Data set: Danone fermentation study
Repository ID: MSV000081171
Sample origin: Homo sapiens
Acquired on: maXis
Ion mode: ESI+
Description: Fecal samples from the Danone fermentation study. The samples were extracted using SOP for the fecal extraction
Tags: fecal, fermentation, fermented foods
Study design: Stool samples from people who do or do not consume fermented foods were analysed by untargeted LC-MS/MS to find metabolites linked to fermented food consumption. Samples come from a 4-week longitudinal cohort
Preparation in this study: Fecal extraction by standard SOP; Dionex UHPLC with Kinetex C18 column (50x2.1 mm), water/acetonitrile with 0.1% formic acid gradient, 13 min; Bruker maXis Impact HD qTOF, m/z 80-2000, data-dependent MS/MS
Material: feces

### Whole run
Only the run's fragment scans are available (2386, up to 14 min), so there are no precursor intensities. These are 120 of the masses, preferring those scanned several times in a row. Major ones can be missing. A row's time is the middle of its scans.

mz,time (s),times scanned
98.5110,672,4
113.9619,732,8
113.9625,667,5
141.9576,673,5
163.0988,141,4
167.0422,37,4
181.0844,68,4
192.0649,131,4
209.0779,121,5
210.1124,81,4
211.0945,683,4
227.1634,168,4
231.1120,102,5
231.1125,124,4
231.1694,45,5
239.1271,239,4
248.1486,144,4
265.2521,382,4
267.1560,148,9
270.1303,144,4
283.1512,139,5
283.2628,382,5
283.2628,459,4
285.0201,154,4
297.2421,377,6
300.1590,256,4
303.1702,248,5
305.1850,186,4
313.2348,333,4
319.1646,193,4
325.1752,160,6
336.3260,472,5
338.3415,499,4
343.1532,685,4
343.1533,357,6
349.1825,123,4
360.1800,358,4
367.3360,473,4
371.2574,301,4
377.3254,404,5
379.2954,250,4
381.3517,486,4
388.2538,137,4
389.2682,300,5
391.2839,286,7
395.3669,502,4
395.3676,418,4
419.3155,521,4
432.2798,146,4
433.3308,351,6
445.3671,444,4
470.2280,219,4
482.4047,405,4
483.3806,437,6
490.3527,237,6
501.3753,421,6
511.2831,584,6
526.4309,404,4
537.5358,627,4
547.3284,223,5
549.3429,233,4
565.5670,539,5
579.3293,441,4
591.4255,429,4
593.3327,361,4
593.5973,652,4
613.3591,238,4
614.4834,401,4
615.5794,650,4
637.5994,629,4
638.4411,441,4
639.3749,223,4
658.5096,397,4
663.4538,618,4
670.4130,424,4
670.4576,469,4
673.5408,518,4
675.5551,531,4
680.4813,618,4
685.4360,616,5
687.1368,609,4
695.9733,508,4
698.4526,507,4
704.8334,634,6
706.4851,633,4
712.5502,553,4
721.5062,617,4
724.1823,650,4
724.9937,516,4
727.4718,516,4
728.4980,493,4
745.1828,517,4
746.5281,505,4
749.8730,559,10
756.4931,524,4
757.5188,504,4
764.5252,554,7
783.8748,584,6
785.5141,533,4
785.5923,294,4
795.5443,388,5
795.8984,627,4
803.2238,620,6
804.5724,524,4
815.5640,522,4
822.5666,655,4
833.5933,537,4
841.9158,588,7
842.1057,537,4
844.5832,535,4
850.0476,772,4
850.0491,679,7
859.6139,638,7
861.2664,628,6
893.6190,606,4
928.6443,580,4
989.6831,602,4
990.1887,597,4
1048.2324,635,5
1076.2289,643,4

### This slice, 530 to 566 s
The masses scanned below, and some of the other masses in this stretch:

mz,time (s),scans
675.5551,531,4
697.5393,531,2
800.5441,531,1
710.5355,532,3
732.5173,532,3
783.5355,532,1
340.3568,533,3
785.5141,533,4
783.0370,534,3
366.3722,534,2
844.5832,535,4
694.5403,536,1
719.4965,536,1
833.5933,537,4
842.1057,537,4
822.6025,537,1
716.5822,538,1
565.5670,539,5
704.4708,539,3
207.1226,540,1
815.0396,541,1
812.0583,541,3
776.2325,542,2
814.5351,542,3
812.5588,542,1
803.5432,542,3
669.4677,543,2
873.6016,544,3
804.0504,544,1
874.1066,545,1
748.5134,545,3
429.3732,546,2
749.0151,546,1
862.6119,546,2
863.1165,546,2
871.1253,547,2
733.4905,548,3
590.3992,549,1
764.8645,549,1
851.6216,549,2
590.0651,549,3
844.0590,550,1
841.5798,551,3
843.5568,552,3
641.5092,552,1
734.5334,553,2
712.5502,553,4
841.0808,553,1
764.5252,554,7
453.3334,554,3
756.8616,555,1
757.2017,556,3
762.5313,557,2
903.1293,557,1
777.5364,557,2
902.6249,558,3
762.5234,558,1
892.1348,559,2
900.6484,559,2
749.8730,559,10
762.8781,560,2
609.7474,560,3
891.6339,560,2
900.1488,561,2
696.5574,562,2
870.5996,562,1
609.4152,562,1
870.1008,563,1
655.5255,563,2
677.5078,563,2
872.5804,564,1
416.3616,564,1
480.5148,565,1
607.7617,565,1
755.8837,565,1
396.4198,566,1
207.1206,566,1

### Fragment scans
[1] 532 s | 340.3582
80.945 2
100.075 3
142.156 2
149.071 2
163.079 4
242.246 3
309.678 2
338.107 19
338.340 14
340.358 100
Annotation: By mass alone: 100.075 C5H10NO+. No confident formula. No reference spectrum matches.

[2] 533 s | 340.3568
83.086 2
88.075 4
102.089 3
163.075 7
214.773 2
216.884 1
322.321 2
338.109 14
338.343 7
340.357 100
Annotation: By mass alone: 88.075 C4H10NO+, 83.086 C6H11+. No confident formula. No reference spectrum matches.

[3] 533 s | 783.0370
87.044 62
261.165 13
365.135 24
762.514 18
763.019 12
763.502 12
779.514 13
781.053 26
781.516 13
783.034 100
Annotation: By mass alone: 87.044 C4H7O2+. No confident formula. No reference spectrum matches.

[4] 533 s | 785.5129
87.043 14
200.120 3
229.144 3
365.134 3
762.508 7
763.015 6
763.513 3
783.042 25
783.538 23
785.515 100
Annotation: By mass alone: 87.043 C4H7O2+. No confident formula. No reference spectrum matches.

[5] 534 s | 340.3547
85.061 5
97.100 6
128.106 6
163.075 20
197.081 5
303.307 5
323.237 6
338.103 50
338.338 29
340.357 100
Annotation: By mass alone: 128.106 C7H14NO+. No confident formula. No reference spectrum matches.

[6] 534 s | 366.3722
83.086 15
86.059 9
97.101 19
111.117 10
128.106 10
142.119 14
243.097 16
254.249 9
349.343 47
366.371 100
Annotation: Tentative composition C24H48NO+.

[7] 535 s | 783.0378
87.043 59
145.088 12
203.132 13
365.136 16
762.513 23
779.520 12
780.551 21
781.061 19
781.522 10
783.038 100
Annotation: No confident formula. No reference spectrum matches.

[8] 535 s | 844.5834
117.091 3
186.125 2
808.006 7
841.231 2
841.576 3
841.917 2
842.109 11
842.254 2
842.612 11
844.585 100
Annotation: By mass alone: 117.091 C6H13O2+. No confident formula. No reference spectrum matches.

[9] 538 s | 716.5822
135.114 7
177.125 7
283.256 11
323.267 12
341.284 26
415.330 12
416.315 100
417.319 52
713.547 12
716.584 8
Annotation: The ion is C44H78NO6+.
Peak formulas, by exact mass: 416.315 C26H42NO3+; 417.319 C23H45O6+; 716.584 precursor

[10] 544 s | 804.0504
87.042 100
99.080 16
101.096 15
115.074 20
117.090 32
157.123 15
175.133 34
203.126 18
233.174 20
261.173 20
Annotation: By mass alone: 117.090 C6H13O2+, 101.096 C6H13O+, 99.080 C6H11O+. No confident formula. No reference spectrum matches.

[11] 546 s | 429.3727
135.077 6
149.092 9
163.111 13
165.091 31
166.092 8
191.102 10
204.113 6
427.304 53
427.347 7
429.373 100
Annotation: By mass alone: 163.111 C11H15O+. No confident formula. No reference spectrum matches.

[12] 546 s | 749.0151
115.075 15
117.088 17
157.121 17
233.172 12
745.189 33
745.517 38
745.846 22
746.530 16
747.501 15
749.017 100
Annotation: By mass alone: 157.121 C9H17O2+, 115.075 C6H11O2+. No confident formula. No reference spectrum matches.

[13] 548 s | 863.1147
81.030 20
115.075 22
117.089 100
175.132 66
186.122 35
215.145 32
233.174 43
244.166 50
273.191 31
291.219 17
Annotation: By mass alone: 115.075 C6H11O2+. No confident formula. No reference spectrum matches.

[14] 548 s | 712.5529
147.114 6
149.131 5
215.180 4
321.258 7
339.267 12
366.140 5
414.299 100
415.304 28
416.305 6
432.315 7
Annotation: C44H74NO6+; most likely C44H73NO6 as [M+H]+. No structure assigned. Class: Steroids and steroid derivatives.
Chance of each structure for C44H73NO6 [M+H]+: CCCCCC=CCC=CCCCCCCCC(=O)OC1CCC2(C)C(CCC3C2CC(O)C2(C)C(C(C)CCC(=O)NCC(=O)O)CCC32)C1: 48%; something else: 52%
Peak formulas, by exact mass: 149.131 C11H17+; 339.267 C24H35O+; 414.299 C26H40NO3+

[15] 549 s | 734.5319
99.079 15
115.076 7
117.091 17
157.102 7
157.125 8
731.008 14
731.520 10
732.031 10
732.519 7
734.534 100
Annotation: Elutes with scan 14, and the two masses fit one molecule, C44H73NO6, as [M+H]+ there and [M+Na]+ here. From this scan alone: By mass alone: 117.091 C6H13O2+. No confident formula. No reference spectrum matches.

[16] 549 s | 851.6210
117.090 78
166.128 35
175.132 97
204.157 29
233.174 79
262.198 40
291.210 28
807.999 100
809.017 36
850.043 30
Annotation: No confident formula. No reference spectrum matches.

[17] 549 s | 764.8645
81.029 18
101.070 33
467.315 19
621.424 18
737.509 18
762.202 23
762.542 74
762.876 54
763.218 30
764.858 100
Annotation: By mass alone: 101.070 C4H9N2O+. No confident formula. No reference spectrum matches.

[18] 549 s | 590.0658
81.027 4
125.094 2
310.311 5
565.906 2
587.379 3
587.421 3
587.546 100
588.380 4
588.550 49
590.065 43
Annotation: Reads as inorganic or metal-containing ion. A better scan would help confirm this.

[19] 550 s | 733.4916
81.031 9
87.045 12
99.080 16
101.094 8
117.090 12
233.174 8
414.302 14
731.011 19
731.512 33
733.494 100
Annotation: By mass alone: 117.090 C6H13O2+, 99.080 C6H11O+. No confident formula. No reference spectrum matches.

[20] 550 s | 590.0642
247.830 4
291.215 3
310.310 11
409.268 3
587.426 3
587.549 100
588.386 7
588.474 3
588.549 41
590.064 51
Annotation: Reads as inorganic or metal-containing ion. A better scan would help confirm this.

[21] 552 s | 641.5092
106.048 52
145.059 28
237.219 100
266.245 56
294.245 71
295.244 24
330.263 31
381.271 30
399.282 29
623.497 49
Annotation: Tentative composition C36H69N2O7+. A better scan would help confirm this.
Chance of each structure for C36H68N2O7 [M+H]+: CC(C)CCCCCCCCCCCC(=O)OC(CCCCCCCCCCC(C)C)CC(=O)NCC(=O)NC(CO)C(=O)O: 24%; Topostin D (D640), CCCCCCCCCCCCCC(CC(=O)NCC(=O)NC(CO)C(=O)O)OC(=O)CCCCCCCCCCCC(C)C: 10%; NAGlySer 15:0/16:0, CCCCCCCCCCCCCCC(=O)OC(CCCCCCCC)CCCCCCC(=O)NCC(=O)NC(CO)C(=O)O: 8%; something else: 58%
Peak formulas, by exact mass: 145.059 C5H9N2O3+; 237.219 C16H29O+; 266.245 C17H32NO+; 330.263 C18H36NO4+; 399.282 C21H39N2O5+; 623.497 C36H67N2O6+ loss of H2O

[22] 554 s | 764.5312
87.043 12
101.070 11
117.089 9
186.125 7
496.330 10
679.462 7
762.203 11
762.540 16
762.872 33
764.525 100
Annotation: By mass alone: 101.070 C4H9N2O+. No confident formula. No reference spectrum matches.

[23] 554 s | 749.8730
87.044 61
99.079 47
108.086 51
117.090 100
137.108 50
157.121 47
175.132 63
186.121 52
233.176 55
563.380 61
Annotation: By mass alone: 157.121 C9H17O2+, 117.090 C6H13O2+, 87.044 C4H7O2+. No confident formula. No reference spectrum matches.

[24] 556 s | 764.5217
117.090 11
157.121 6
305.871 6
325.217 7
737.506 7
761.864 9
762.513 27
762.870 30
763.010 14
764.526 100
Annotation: Losses from the precursor: HCN to 737.506. No confident formula. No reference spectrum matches.

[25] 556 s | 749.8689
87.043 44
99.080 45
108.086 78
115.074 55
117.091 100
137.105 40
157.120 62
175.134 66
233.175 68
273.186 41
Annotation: By mass alone: 117.091 C6H13O2+, 99.080 C6H11O+. No confident formula. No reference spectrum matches.

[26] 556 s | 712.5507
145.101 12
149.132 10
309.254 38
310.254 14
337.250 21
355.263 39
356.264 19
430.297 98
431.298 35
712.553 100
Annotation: By mass alone: 145.101 C11H13+. No confident formula. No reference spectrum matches.

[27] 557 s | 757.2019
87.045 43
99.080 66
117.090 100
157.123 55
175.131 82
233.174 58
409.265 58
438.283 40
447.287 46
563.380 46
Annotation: By mass alone: 117.090 C6H13O2+, 99.080 C6H11O+. No confident formula. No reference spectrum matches.

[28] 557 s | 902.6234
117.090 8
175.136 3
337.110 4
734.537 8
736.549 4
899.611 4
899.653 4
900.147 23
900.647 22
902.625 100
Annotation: By mass alone: 117.090 C6H13O2+. No confident formula. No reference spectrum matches.

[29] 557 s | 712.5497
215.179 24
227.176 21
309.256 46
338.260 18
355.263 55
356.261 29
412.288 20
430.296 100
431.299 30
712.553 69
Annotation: No confident formula. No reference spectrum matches.

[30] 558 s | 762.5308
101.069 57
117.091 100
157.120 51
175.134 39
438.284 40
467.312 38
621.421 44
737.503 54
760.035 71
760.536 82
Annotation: By mass alone: 117.091 C6H13O2+. No confident formula. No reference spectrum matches.

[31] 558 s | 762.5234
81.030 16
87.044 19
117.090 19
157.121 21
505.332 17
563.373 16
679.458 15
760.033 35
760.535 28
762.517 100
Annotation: By mass alone: 157.121 C9H17O2+, 87.044 C4H7O2+. No confident formula. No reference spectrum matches.

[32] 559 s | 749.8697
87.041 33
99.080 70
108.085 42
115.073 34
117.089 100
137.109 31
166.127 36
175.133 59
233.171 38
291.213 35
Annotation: By mass alone: 99.080 C6H11O+. No confident formula. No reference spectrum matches.

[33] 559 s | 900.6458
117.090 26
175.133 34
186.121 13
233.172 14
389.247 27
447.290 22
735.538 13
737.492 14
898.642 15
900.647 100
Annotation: By mass alone: 117.090 C6H13O2+. No confident formula. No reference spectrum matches.

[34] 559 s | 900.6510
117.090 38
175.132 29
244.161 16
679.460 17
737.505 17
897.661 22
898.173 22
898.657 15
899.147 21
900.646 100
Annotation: By mass alone: 117.090 C6H13O2+. No confident formula. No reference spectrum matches.

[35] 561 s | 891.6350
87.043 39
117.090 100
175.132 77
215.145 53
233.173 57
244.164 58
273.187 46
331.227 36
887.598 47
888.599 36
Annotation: By mass alone: 87.043 C4H7O2+. No confident formula. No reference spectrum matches.

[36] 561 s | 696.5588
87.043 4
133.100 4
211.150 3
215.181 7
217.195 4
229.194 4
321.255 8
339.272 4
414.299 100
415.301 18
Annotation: Tentative composition C44H74NO5+. A better scan would help confirm this.
Peak formulas, by exact mass: 414.299 C26H40NO3+

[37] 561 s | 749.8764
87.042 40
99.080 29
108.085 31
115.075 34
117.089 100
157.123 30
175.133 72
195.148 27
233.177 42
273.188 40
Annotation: By mass alone: 115.075 C6H11O2+, 99.080 C6H11O+. No confident formula. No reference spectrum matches.

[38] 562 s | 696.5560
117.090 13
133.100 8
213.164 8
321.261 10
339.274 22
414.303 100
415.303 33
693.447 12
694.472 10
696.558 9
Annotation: Tentative composition C44H74NO5+.

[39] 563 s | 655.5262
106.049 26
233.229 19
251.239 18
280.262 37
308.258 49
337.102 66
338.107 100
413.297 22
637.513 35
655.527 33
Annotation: Tentative composition C37H71N2O7+.

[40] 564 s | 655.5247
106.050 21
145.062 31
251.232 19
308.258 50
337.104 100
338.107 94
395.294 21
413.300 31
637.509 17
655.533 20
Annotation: Tentative composition C37H71N2O7+.

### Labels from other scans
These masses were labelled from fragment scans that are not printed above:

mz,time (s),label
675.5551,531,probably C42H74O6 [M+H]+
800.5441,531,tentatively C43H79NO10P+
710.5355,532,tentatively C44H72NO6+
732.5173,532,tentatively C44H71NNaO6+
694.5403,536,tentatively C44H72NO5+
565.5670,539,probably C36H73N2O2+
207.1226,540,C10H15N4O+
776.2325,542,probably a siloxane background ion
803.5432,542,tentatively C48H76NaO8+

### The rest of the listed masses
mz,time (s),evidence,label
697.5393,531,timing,probably [M+Na]+ of the molecule that gives 675.5551 (C42H74O6)
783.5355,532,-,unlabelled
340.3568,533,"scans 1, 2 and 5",unlabelled
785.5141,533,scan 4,unlabelled
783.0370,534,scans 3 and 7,unlabelled
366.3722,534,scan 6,tentatively C24H48NO+
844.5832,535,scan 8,unlabelled
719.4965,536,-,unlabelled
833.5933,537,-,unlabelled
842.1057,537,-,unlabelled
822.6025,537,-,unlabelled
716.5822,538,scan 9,C44H78NO6+
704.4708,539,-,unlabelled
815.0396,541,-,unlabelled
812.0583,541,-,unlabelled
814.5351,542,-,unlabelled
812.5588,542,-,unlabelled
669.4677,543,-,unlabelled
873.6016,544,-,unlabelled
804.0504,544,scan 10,unlabelled
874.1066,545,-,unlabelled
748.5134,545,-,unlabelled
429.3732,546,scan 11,unlabelled
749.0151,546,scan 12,unlabelled
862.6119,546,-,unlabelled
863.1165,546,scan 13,unlabelled
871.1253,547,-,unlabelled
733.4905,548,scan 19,unlabelled
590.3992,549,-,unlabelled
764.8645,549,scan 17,unlabelled
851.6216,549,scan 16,unlabelled
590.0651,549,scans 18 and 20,probably an inorganic or metal-containing ion
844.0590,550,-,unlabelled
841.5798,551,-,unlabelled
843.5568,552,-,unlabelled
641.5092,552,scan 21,tentatively C36H69N2O7+
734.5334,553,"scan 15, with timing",probably [M+Na]+ of the molecule that gives 712.5502 (C44H73NO6)
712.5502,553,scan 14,probably C44H73NO6 [M+H]+
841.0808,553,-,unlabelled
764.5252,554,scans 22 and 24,unlabelled
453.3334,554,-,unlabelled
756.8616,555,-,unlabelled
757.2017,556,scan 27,unlabelled
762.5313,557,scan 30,unlabelled
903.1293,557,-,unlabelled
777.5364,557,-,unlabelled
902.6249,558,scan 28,unlabelled
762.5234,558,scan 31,unlabelled
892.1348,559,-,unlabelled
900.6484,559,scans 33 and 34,unlabelled
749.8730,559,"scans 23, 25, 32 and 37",unlabelled
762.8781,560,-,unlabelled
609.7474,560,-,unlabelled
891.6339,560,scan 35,unlabelled
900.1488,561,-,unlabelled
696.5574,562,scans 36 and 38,tentatively C44H74NO5+
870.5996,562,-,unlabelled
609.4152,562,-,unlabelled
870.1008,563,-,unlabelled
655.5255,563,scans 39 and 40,tentatively C37H71N2O7+
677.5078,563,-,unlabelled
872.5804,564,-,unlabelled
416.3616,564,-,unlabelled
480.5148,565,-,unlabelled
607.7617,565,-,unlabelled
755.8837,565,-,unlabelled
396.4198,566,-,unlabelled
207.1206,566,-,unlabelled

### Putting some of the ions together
- At 531 s, 2 masses probably come from one molecule, C42H74O6: 675.5551 [M+H]+ and 697.5393 [M+Na]+.
- At 553 s, 2 masses probably come from one molecule, C44H73NO6: 712.5502 [M+H]+ and 734.5334 [M+Na]+.